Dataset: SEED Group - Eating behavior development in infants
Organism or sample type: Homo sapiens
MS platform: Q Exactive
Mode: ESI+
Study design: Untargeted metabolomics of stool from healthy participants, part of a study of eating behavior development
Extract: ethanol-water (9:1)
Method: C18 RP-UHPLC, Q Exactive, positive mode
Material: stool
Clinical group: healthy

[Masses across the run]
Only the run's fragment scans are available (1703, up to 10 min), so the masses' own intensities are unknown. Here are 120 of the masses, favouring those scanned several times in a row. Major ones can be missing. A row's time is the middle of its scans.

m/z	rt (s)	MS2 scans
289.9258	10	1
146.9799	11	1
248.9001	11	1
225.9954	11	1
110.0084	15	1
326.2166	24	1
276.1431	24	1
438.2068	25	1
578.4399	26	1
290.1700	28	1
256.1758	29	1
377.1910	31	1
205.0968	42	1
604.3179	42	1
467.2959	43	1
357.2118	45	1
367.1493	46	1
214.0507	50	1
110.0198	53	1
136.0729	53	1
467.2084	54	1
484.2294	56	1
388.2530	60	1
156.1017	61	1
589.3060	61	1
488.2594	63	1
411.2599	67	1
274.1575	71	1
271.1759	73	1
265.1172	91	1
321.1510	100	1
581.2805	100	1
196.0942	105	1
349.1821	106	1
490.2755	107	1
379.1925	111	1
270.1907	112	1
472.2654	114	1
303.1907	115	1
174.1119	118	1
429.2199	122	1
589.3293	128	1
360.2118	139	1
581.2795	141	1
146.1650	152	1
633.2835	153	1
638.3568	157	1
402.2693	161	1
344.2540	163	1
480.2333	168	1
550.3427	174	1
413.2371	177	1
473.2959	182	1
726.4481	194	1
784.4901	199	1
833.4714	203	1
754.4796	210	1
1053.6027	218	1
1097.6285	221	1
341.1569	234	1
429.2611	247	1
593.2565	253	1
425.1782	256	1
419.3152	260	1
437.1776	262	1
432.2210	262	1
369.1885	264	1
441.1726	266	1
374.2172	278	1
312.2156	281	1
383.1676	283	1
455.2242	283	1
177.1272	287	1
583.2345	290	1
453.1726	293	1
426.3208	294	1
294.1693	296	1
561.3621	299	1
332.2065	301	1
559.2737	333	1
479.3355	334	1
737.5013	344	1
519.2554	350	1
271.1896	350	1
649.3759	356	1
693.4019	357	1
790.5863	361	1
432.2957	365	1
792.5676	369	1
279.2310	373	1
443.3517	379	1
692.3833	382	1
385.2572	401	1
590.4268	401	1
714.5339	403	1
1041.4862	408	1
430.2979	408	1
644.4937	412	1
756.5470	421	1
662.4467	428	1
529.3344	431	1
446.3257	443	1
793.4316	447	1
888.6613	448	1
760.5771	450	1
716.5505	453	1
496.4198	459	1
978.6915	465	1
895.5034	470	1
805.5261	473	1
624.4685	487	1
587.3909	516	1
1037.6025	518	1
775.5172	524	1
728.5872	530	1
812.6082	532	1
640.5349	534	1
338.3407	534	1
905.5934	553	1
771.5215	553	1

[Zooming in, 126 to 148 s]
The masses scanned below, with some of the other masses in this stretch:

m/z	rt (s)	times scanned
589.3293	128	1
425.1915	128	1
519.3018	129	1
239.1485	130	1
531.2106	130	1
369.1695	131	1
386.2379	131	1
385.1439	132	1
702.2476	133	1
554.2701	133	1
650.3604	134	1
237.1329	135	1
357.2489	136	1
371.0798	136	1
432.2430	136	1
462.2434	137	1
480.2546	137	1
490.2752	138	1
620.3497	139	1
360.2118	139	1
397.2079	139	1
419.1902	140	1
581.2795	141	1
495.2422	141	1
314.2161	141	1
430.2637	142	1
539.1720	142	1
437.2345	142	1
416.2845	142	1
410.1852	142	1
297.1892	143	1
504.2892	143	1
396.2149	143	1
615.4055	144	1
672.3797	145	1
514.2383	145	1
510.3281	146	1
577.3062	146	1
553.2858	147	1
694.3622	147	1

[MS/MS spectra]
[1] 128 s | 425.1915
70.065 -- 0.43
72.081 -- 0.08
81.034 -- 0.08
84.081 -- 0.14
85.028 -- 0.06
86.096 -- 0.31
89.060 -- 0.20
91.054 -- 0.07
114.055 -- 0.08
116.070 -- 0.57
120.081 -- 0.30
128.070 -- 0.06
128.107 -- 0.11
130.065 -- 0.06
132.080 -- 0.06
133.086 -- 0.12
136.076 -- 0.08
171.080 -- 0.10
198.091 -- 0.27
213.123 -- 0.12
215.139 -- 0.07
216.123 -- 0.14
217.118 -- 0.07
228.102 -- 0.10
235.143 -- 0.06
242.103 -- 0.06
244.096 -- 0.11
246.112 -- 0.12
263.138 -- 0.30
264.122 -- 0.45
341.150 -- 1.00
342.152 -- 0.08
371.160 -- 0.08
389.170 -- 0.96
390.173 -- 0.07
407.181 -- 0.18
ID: Likely formula C20H28N2O8 ([M+H]+, ion C20H29N2O8+).
Peak formulas, by exact mass:
407.181 C20H27N2O7+ (H2O lost)
389.170 C20H25N2O6+ (2 H2O lost)
371.160 C20H23N2O5+ (3 H2O lost)
341.150 C19H21N2O4+
264.122 C14H18NO4+
263.138 C14H19N2O3+
246.112 C14H16NO3+
244.096 C14H14NO3+
242.103 C11H16NO5+
235.143 C13H19N2O2+
228.102 C14H14NO2+
217.118 C9H17N2O4+
216.123 C10H18NO4+
215.139 C10H19N2O3+
213.123 C10H17N2O3+
198.091 C13H12NO+
171.080 C12H11O+
136.076 C8H10NO+
132.080 C9H10N+
130.065 C9H8N+
128.107 C7H14NO+
128.070 C6H10NO2+
120.081 C8H10N+
116.070 C5H10NO2+
114.055 C5H8NO2+
91.054 C7H7+
89.060 C4H9O2+
86.096 C5H12N+
85.028 C4H5O2+
84.081 C5H10N+
81.034 C5H5O+
72.081 C4H10N+
70.065 C4H8N+
Candidates for C20H28N2O8 [M+H]+, with the chance of each:
0.13 O=C(CNC(Cc1ccccc1)C(=O)N1CCCC1C(=O)O)C(O)C(O)C(O)CO (in silico)
0.04 O=C(O)C1CCCN1C(=O)C(Cc1ccccc1)NCC1(O)OC(CO)C(O)C1O (in silico)
0.83 not listed

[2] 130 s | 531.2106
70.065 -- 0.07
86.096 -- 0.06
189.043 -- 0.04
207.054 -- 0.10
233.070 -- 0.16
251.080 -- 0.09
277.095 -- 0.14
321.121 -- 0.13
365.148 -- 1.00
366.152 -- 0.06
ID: Small ions: 86.096 C5H12N+, 70.065 C4H8N+. Formula: undetermined. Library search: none.

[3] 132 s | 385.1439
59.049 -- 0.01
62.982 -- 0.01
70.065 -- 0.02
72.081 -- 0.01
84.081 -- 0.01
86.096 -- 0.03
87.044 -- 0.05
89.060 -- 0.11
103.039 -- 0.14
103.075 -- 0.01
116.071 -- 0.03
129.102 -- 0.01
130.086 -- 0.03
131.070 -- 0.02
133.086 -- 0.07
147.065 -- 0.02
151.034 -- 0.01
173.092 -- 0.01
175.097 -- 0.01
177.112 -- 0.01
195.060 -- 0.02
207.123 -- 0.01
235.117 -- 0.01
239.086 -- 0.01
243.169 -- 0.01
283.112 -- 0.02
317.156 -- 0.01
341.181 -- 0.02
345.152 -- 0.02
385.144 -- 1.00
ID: Probably not a sample metabolite as such: magnesium adduct ion, MgC15H25N2O8+.

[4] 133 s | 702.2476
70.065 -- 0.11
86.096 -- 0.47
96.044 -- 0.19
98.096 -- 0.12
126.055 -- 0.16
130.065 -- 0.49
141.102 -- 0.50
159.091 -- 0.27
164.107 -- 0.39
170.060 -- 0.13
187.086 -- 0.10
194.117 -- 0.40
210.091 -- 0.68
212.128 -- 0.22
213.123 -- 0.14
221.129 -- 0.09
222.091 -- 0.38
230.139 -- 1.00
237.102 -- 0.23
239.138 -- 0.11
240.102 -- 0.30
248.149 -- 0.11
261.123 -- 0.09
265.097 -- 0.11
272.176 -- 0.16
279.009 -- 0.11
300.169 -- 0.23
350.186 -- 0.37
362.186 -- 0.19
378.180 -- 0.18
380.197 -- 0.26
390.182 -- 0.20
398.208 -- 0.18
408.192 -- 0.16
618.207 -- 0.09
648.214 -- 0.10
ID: Mass differences fit 3 H2O to 648.214. Small ions: 159.091 C10H11N2+, 130.065 C9H8N+, 98.096 C6H12N+, 86.096 C5H12N+, 70.065 C4H8N+. Often a marker: 159.091 (tryptophan immonium), 130.065 (indole methylene), 86.096 (leucine or isoleucine immonium); isomers are possible. Formula: undetermined. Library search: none.

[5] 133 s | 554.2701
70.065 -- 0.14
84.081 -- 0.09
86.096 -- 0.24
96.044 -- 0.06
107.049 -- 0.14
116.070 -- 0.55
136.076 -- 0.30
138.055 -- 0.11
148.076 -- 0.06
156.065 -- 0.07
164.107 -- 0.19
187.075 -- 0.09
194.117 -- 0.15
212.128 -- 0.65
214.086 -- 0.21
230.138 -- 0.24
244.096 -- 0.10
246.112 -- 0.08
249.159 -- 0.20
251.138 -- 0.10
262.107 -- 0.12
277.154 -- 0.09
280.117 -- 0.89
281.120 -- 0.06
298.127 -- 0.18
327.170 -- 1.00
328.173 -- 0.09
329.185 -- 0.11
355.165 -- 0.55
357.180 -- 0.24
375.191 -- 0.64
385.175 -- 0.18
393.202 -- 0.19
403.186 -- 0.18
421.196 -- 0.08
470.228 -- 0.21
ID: Likely formula C26H39N3O10 ([M+H]+, ion C26H40N3O10+). Likely class: Carboxylic acids and derivatives.
Peak formulas, by exact mass:
470.228 C25H32N3O6+
421.196 C21H29N2O7+
403.186 C21H27N2O6+
393.202 C20H29N2O6+
375.191 C20H27N2O5+
357.180 C20H25N2O4+
329.185 C19H25N2O3+
327.170 C19H23N2O3+
298.127 C14H20NO6+
280.117 C14H18NO5+
277.154 C15H21N2O3+
262.107 C14H16NO4+
251.138 C13H19N2O3+
249.159 C14H21N2O2+
246.112 C14H16NO3+
244.096 C14H14NO3+
230.138 C11H20NO4+
214.086 C13H12NO2+
212.128 C11H18NO3+
194.117 C11H16NO2+
187.075 C12H11O2+
164.107 C10H14NO+
156.065 C7H10NO3+
148.076 C9H10NO+
138.055 C7H8NO2+
136.076 C8H10NO+
116.070 C5H10NO2+
107.049 C7H7O+
96.044 C5H6NO+
86.096 C5H12N+
84.081 C5H10N+
70.065 C4H8N+
Candidates for C26H39N3O10 [M+H]+, with the chance of each:
0.07 CC(C)CC(NC(=O)C(Cc1ccc(O)cc1)NCC(=O)C(O)C(O)C(O)CO)C(=O)N1CCCC1C(=O)O (in silico)
0.05 CCC(C)C(NC(=O)C(Cc1ccc(O)cc1)NCC(=O)C(O)C(O)C(O)CO)C(=O)N1CCCC1C(=O)O (in silico)
0.88 not listed

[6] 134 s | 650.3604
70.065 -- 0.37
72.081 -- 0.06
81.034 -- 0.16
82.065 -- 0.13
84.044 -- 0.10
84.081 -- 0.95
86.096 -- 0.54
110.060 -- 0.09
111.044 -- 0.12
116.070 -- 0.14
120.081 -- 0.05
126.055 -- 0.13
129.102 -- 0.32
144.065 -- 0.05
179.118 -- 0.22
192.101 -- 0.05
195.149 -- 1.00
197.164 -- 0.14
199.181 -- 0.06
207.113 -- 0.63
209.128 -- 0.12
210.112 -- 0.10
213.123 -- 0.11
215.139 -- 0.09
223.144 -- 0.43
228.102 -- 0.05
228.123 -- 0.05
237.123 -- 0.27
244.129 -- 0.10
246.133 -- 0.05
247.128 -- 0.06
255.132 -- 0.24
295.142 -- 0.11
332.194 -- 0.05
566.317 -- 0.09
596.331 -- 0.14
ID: Mass differences fit 3 H2O to 596.331. Small ions: 144.065 C6H10NO3+, 120.081 C8H10N+, 116.070 C5H10NO2+, 86.096 C5H12N+, 84.081 C5H10N+, 84.044 C4H6NO+, 82.065 C5H8N+, 72.081 C4H10N+, 70.065 C4H8N+. Often a marker: 86.096 (leucine or isoleucine immonium), 84.081 (lysine or pipecolate immonium), 70.065 (proline immonium); isomers are possible. Formula: undetermined. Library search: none.

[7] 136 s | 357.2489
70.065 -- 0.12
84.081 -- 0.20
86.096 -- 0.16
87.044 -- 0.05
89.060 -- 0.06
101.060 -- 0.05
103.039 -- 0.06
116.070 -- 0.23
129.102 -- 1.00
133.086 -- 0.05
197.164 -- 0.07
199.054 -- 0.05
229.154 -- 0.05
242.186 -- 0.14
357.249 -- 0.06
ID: [M+H]+ of C17H32N4O4; a weak lead is Lys-Leu-Pro, CC(C)CC(NC(=O)C(N)CCCCN)C(=O)N1CCCC1C(=O)O or something close to it.
Peak formulas, by exact mass:
357.249 C17H33N4O4+ (precursor)
242.186 C12H24N3O2+
229.154 C11H21N2O3+
197.164 C11H21N2O+
129.102 C6H13N2O+
116.070 C5H10NO2+
103.039 C4H7O3+
101.060 C5H9O2+
87.044 C4H7O2+
86.096 C5H12N+
84.081 C5H10N+
70.065 C4H8N+
Candidates for C17H32N4O4 [M+H]+, with the chance of each:
0.11 Lys-Leu-Pro, CC(C)CC(NC(=O)C(N)CCCCN)C(=O)N1CCCC1C(=O)O
0.11 Lys-Ile-Pro, CCC(C)C(NC(=O)C(N)CCCCN)C(=O)N1CCCC1C(=O)O
0.78 not listed

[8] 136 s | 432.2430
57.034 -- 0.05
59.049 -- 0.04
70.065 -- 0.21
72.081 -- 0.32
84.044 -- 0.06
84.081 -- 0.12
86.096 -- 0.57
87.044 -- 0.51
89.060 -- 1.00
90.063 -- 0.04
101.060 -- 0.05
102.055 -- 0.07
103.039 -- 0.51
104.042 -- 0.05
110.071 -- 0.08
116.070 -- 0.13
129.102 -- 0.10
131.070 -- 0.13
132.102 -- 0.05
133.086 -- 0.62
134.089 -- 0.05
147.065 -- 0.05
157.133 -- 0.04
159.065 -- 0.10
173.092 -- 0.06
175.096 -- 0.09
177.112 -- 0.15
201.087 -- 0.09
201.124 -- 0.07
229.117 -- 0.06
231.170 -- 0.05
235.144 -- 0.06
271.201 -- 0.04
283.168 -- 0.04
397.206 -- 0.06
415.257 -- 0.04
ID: Small ions: 116.070 C5H10NO2+, 110.071 C5H8N3+, 103.039 C4H7O3+, 102.055 C4H8NO2+, 89.060 C4H9O2+, 87.044 C4H7O2+, 86.096 C5H12N+, 84.081 C5H10N+, 84.044 C4H6NO+, 72.081 C4H10N+, 70.065 C4H8N+, 57.034 C3H5O+. Often a marker: 89.060 (polyethylene glycol unit), 86.096 (leucine or isoleucine immonium), 70.065 (proline immonium); isomers are possible. Formula: undetermined. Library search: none.

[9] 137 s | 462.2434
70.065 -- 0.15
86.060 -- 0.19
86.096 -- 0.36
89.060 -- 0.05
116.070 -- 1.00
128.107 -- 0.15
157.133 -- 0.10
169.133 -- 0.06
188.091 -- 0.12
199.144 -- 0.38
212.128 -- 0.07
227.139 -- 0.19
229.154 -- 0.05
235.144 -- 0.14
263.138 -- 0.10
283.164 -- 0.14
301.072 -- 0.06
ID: Likely formula C20H35N3O9 ([M+H]+, ion C20H36N3O9+). Likely class: Carboxylic acids and derivatives.
Peak formulas, by exact mass:
283.164 C14H23N2O4+
235.144 C13H19N2O2+
229.154 C11H21N2O3+
227.139 C11H19N2O3+
212.128 C11H18NO3+
199.144 C10H19N2O2+
188.091 C8H14NO4+
169.133 C9H17N2O+
157.133 C8H17N2O+
128.107 C7H14NO+
116.070 C5H10NO2+
89.060 C4H9O2+
86.096 C5H12N+
86.060 C4H8NO+
70.065 C4H8N+

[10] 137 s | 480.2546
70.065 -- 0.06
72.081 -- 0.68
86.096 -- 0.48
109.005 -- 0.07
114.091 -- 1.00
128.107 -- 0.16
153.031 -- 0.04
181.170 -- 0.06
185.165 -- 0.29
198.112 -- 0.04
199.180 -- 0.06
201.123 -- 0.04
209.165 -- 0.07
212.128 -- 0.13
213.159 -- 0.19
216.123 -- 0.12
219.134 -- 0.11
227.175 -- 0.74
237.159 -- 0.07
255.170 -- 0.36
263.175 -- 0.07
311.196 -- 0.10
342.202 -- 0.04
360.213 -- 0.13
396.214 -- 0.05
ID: Likely formula C20H37N3O10 ([M+H]+, ion C20H38N3O10+).
Peak formulas, by exact mass:
396.214 C19H30N3O6+
360.213 C16H30N3O6+
342.202 C16H28N3O5+
311.196 C16H27N2O4+
263.175 C15H23N2O2+
255.170 C13H23N2O3+
237.159 C13H21N2O2+
227.175 C12H23N2O2+
219.134 C9H19N2O4+
216.123 C10H18NO4+
213.159 C11H21N2O2+
212.128 C11H18NO3+
209.165 C12H21N2O+
201.123 C9H17N2O3+
199.180 C11H23N2O+
198.112 C10H16NO3+
185.165 C10H21N2O+
181.170 C11H21N2+
128.107 C7H14NO+
114.091 C6H12NO+
86.096 C5H12N+
72.081 C4H10N+
70.065 C4H8N+

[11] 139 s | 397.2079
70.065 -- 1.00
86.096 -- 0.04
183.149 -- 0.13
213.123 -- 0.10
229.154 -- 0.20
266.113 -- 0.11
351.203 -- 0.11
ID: Likely formula C18H28N4O6 ([M+H]+, ion C18H29N4O6+). Likely class: Polypeptides.
Peak formulas, by exact mass:
351.203 C17H27N4O4+ (CH2O2 lost)
266.113 C12H16N3O4+
229.154 C11H21N2O3+
213.123 C10H17N2O3+
183.149 C10H19N2O+
86.096 C5H12N+
70.065 C4H8N+
Candidates for C18H28N4O6 [M+H]+, with the chance of each:
0.11 CCC(C)C(NC(=O)C1CCCN1C(=O)CNC(=O)C1CCC(=O)N1)C(=O)O (in silico)
0.03 CC(C)CC(NC(=O)C1CCCN1C(=O)CNC(=O)C1CCC(=O)N1)C(=O)O (in silico)
0.86 not listed

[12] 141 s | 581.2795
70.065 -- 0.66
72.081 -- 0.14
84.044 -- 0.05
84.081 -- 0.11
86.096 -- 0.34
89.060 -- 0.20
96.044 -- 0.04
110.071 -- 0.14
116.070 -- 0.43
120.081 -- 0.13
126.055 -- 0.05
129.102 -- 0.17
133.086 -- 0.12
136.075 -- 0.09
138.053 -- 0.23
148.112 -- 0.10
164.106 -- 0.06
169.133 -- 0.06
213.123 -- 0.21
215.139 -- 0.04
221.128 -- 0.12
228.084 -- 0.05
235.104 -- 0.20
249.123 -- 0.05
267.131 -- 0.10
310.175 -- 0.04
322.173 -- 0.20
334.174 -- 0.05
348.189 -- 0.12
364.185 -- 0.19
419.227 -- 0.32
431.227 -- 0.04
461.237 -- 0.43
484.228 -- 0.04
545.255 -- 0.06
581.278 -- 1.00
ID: Likely formula C25H42N4O10 ([M+Na]+, ion C25H42N4NaO10+).
Peak formulas, by exact mass:
581.278 C25H42N4NaO10+ (precursor)
419.227 C19H32N4NaO5+
348.189 C16H27N3NaO4+
322.173 C14H25N3NaO4+
249.123 C13H17N2O3+
221.128 C12H17N2O2+
213.123 C10H17N2O3+
169.133 C9H17N2O+
148.112 C10H14N+
136.075 C8H10NO+
129.102 C6H13N2O+
126.055 C6H8NO2+
120.081 C8H10N+
116.070 C5H10NO2+
110.071 C5H8N3+
96.044 C5H6NO+
89.060 C4H9O2+
86.096 C5H12N+
84.081 C5H10N+
84.044 C4H6NO+
72.081 C4H10N+
70.065 C4H8N+

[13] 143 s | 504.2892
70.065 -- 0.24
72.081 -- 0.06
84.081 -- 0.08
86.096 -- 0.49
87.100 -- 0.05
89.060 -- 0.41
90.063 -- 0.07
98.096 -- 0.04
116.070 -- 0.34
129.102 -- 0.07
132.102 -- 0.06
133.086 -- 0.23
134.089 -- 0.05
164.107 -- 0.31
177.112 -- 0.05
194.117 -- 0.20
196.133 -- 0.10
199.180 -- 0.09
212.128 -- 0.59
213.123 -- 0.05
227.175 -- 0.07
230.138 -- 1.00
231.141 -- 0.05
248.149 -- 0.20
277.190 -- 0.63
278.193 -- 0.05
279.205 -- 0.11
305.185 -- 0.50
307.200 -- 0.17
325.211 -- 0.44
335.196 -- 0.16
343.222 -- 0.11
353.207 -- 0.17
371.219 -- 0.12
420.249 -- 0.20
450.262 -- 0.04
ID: Likely formula C23H41N3O9 ([M+H]+, ion C23H42N3O9+). Likely class: Carboxylic acids and derivatives.
Peak formulas, by exact mass:
450.262 C23H36N3O6+ (3 H2O lost)
420.249 C22H34N3O5+
371.219 C18H31N2O6+
353.207 C18H29N2O5+
343.222 C17H31N2O5+
325.211 C17H29N2O4+
279.205 C16H27N2O2+
277.190 C16H25N2O2+
248.149 C11H22NO5+
230.138 C11H20NO4+
227.175 C12H23N2O2+
213.123 C10H17N2O3+
212.128 C11H18NO3+
199.180 C11H23N2O+
196.133 C11H18NO2+
194.117 C11H16NO2+
177.112 C8H17O4+
164.107 C10H14NO+
132.102 C6H14NO2+
129.102 C6H13N2O+
116.070 C5H10NO2+
98.096 C6H12N+
89.060 C4H9O2+
86.096 C5H12N+
84.081 C5H10N+
72.081 C4H10N+
70.065 C4H8N+

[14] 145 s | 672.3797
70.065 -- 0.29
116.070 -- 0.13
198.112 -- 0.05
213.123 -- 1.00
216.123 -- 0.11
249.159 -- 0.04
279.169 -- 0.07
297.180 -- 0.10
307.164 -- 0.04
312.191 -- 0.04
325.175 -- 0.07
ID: Likely formula C31H53N5O11 ([M+H]+, ion C31H54N5O11+). Another ion of the same compound would help confirm this.
Peak formulas, by exact mass:
325.175 C16H25N2O5+
312.191 C15H26N3O4+
307.164 C16H23N2O4+
297.180 C15H25N2O4+
279.169 C15H23N2O3+
249.159 C14H21N2O2+
216.123 C10H18NO4+
213.123 C10H17N2O3+
198.112 C10H16NO3+
116.070 C5H10NO2+
70.065 C4H8N+

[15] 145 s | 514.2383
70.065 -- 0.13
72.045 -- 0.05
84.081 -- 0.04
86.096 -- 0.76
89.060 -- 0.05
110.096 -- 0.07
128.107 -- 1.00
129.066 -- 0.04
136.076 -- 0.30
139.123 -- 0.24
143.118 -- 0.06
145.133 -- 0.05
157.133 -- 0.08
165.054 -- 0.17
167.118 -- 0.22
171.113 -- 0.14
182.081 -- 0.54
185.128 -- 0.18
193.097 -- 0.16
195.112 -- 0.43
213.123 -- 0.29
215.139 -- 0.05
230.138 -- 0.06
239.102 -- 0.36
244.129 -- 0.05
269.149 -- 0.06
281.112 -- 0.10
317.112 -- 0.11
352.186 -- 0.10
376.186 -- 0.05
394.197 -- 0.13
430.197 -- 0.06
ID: Likely formula C23H35N3O10 ([M+H]+, ion C23H36N3O10+).
Peak formulas, by exact mass:
430.197 C22H28N3O6+
394.197 C19H28N3O6+
376.186 C19H26N3O5+
352.186 C17H26N3O5+
281.112 C13H17N2O5+
269.149 C13H21N2O4+
244.129 C10H18N3O4+
239.102 C11H15N2O4+
230.138 C11H20NO4+
215.139 C10H19N2O3+
213.123 C10H17N2O3+
195.112 C10H15N2O2+
193.097 C10H13N2O2+
185.128 C9H17N2O2+
182.081 C9H12NO3+
171.113 C8H15N2O2+
167.118 C9H15N2O+
165.054 C9H9O3+
157.133 C8H17N2O+
145.133 C7H17N2O+
143.118 C7H15N2O+
139.123 C8H15N2+
136.076 C8H10NO+
129.066 C5H9N2O2+
128.107 C7H14NO+
110.096 C7H12N+
89.060 C4H9O2+
86.096 C5H12N+
84.081 C5H10N+
72.045 C3H6NO+
70.065 C4H8N+

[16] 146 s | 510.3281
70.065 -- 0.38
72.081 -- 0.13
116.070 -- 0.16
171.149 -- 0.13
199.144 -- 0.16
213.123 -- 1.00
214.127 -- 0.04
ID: [M+H]+ of C25H43N5O6; a weak lead is CC(C)C(N)C(=O)NC(C(=O)NC(C(=O)N1CCCC1C(=O)N1CCCC1C(=O)O)C(C)C)C(C)C or something close to it.
Peak formulas, by exact mass:
213.123 C10H17N2O3+
199.144 C10H19N2O2+
171.149 C9H19N2O+
116.070 C5H10NO2+
72.081 C4H10N+
70.065 C4H8N+

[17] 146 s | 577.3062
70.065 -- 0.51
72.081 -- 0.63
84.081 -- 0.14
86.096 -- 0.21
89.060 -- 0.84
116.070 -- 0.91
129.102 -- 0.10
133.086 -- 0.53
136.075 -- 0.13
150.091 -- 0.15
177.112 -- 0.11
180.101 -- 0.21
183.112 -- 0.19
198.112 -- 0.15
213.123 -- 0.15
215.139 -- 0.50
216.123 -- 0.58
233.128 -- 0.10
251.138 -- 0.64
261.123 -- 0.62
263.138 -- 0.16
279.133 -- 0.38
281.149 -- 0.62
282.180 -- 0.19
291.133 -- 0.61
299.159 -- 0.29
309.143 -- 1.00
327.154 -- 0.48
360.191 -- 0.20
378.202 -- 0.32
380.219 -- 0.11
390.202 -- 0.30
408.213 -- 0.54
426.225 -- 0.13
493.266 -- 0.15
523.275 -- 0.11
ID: Mass differences fit 3 H2O to 523.275. Small ions: 116.070 C5H10NO2+, 89.060 C4H9O2+, 86.096 C5H12N+, 84.081 C5H10N+, 72.081 C4H10N+, 70.065 C4H8N+. Often a marker: 89.060 (polyethylene glycol unit), 86.096 (leucine or isoleucine immonium), 70.065 (proline immonium); isomers are possible. Formula: undetermined. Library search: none.

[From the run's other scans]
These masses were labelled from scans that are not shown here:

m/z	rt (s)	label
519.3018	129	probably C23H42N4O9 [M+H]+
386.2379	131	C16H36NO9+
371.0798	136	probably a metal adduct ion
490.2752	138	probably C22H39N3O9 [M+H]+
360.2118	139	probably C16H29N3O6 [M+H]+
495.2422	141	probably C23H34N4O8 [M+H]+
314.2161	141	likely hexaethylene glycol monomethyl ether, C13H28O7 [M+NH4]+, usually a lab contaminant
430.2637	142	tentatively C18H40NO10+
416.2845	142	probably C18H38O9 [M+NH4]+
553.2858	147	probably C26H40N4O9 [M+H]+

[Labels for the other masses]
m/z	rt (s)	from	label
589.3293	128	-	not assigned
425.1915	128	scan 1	probably C20H28N2O8 [M+H]+
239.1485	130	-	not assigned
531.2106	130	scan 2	not assigned
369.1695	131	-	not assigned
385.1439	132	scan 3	probably a magnesium adduct ion
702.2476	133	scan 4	not assigned
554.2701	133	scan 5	probably C26H39N3O10 [M+H]+
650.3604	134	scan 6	not assigned
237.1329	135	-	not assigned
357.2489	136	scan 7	tentatively Lys-Leu-Pro or an isomer, C17H32N4O4 [M+H]+
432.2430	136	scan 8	not assigned
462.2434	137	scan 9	probably C20H35N3O9 [M+H]+
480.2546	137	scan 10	probably C20H37N3O10 [M+H]+
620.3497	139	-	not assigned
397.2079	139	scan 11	probably C18H28N4O6 [M+H]+
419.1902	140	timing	probably [M+Na]+ of the molecule that gives 397.2079 (C18H28N4O6)
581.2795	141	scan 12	probably C25H42N4O10 [M+Na]+
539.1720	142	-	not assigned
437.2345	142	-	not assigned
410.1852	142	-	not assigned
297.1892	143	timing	probably [M+H]+ of the molecule that gives 314.2161 (likely hexaethylene glycol monomethyl ether), usually a lab contaminant
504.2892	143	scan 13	probably C23H41N3O9 [M+H]+
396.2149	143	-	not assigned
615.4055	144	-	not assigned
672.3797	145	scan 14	probably C31H53N5O11 [M+H]+
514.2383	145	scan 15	probably C23H35N3O10 [M+H]+
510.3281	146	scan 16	tentatively CC(C)C(N)C(=O)NC(C(=O)NC(C(=O)N1CCCC1C(=O)N1CCCC1C(=O)O)C(C)C)C(C)C or an isomer, C25H43N5O6 [M+H]+
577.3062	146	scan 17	not assigned
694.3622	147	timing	probably [M+Na]+ of the molecule that gives 672.3797 (C31H53N5O11)

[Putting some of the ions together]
- At 139 s, 2 masses probably come from one molecule, C18H28N4O6: 397.2079 [M+H]+ and 419.1902 [M+Na]+.
- At 141 s, 2 masses probably come from one molecule, likely hexaethylene glycol monomethyl ether (C13H28O7), usually a lab contaminant: 314.2161 [M+NH4]+ and 297.1892 [M+H]+.
- At 145 s, 2 masses probably come from one molecule, C31H53N5O11: 672.3797 [M+H]+ and 694.3622 [M+Na]+.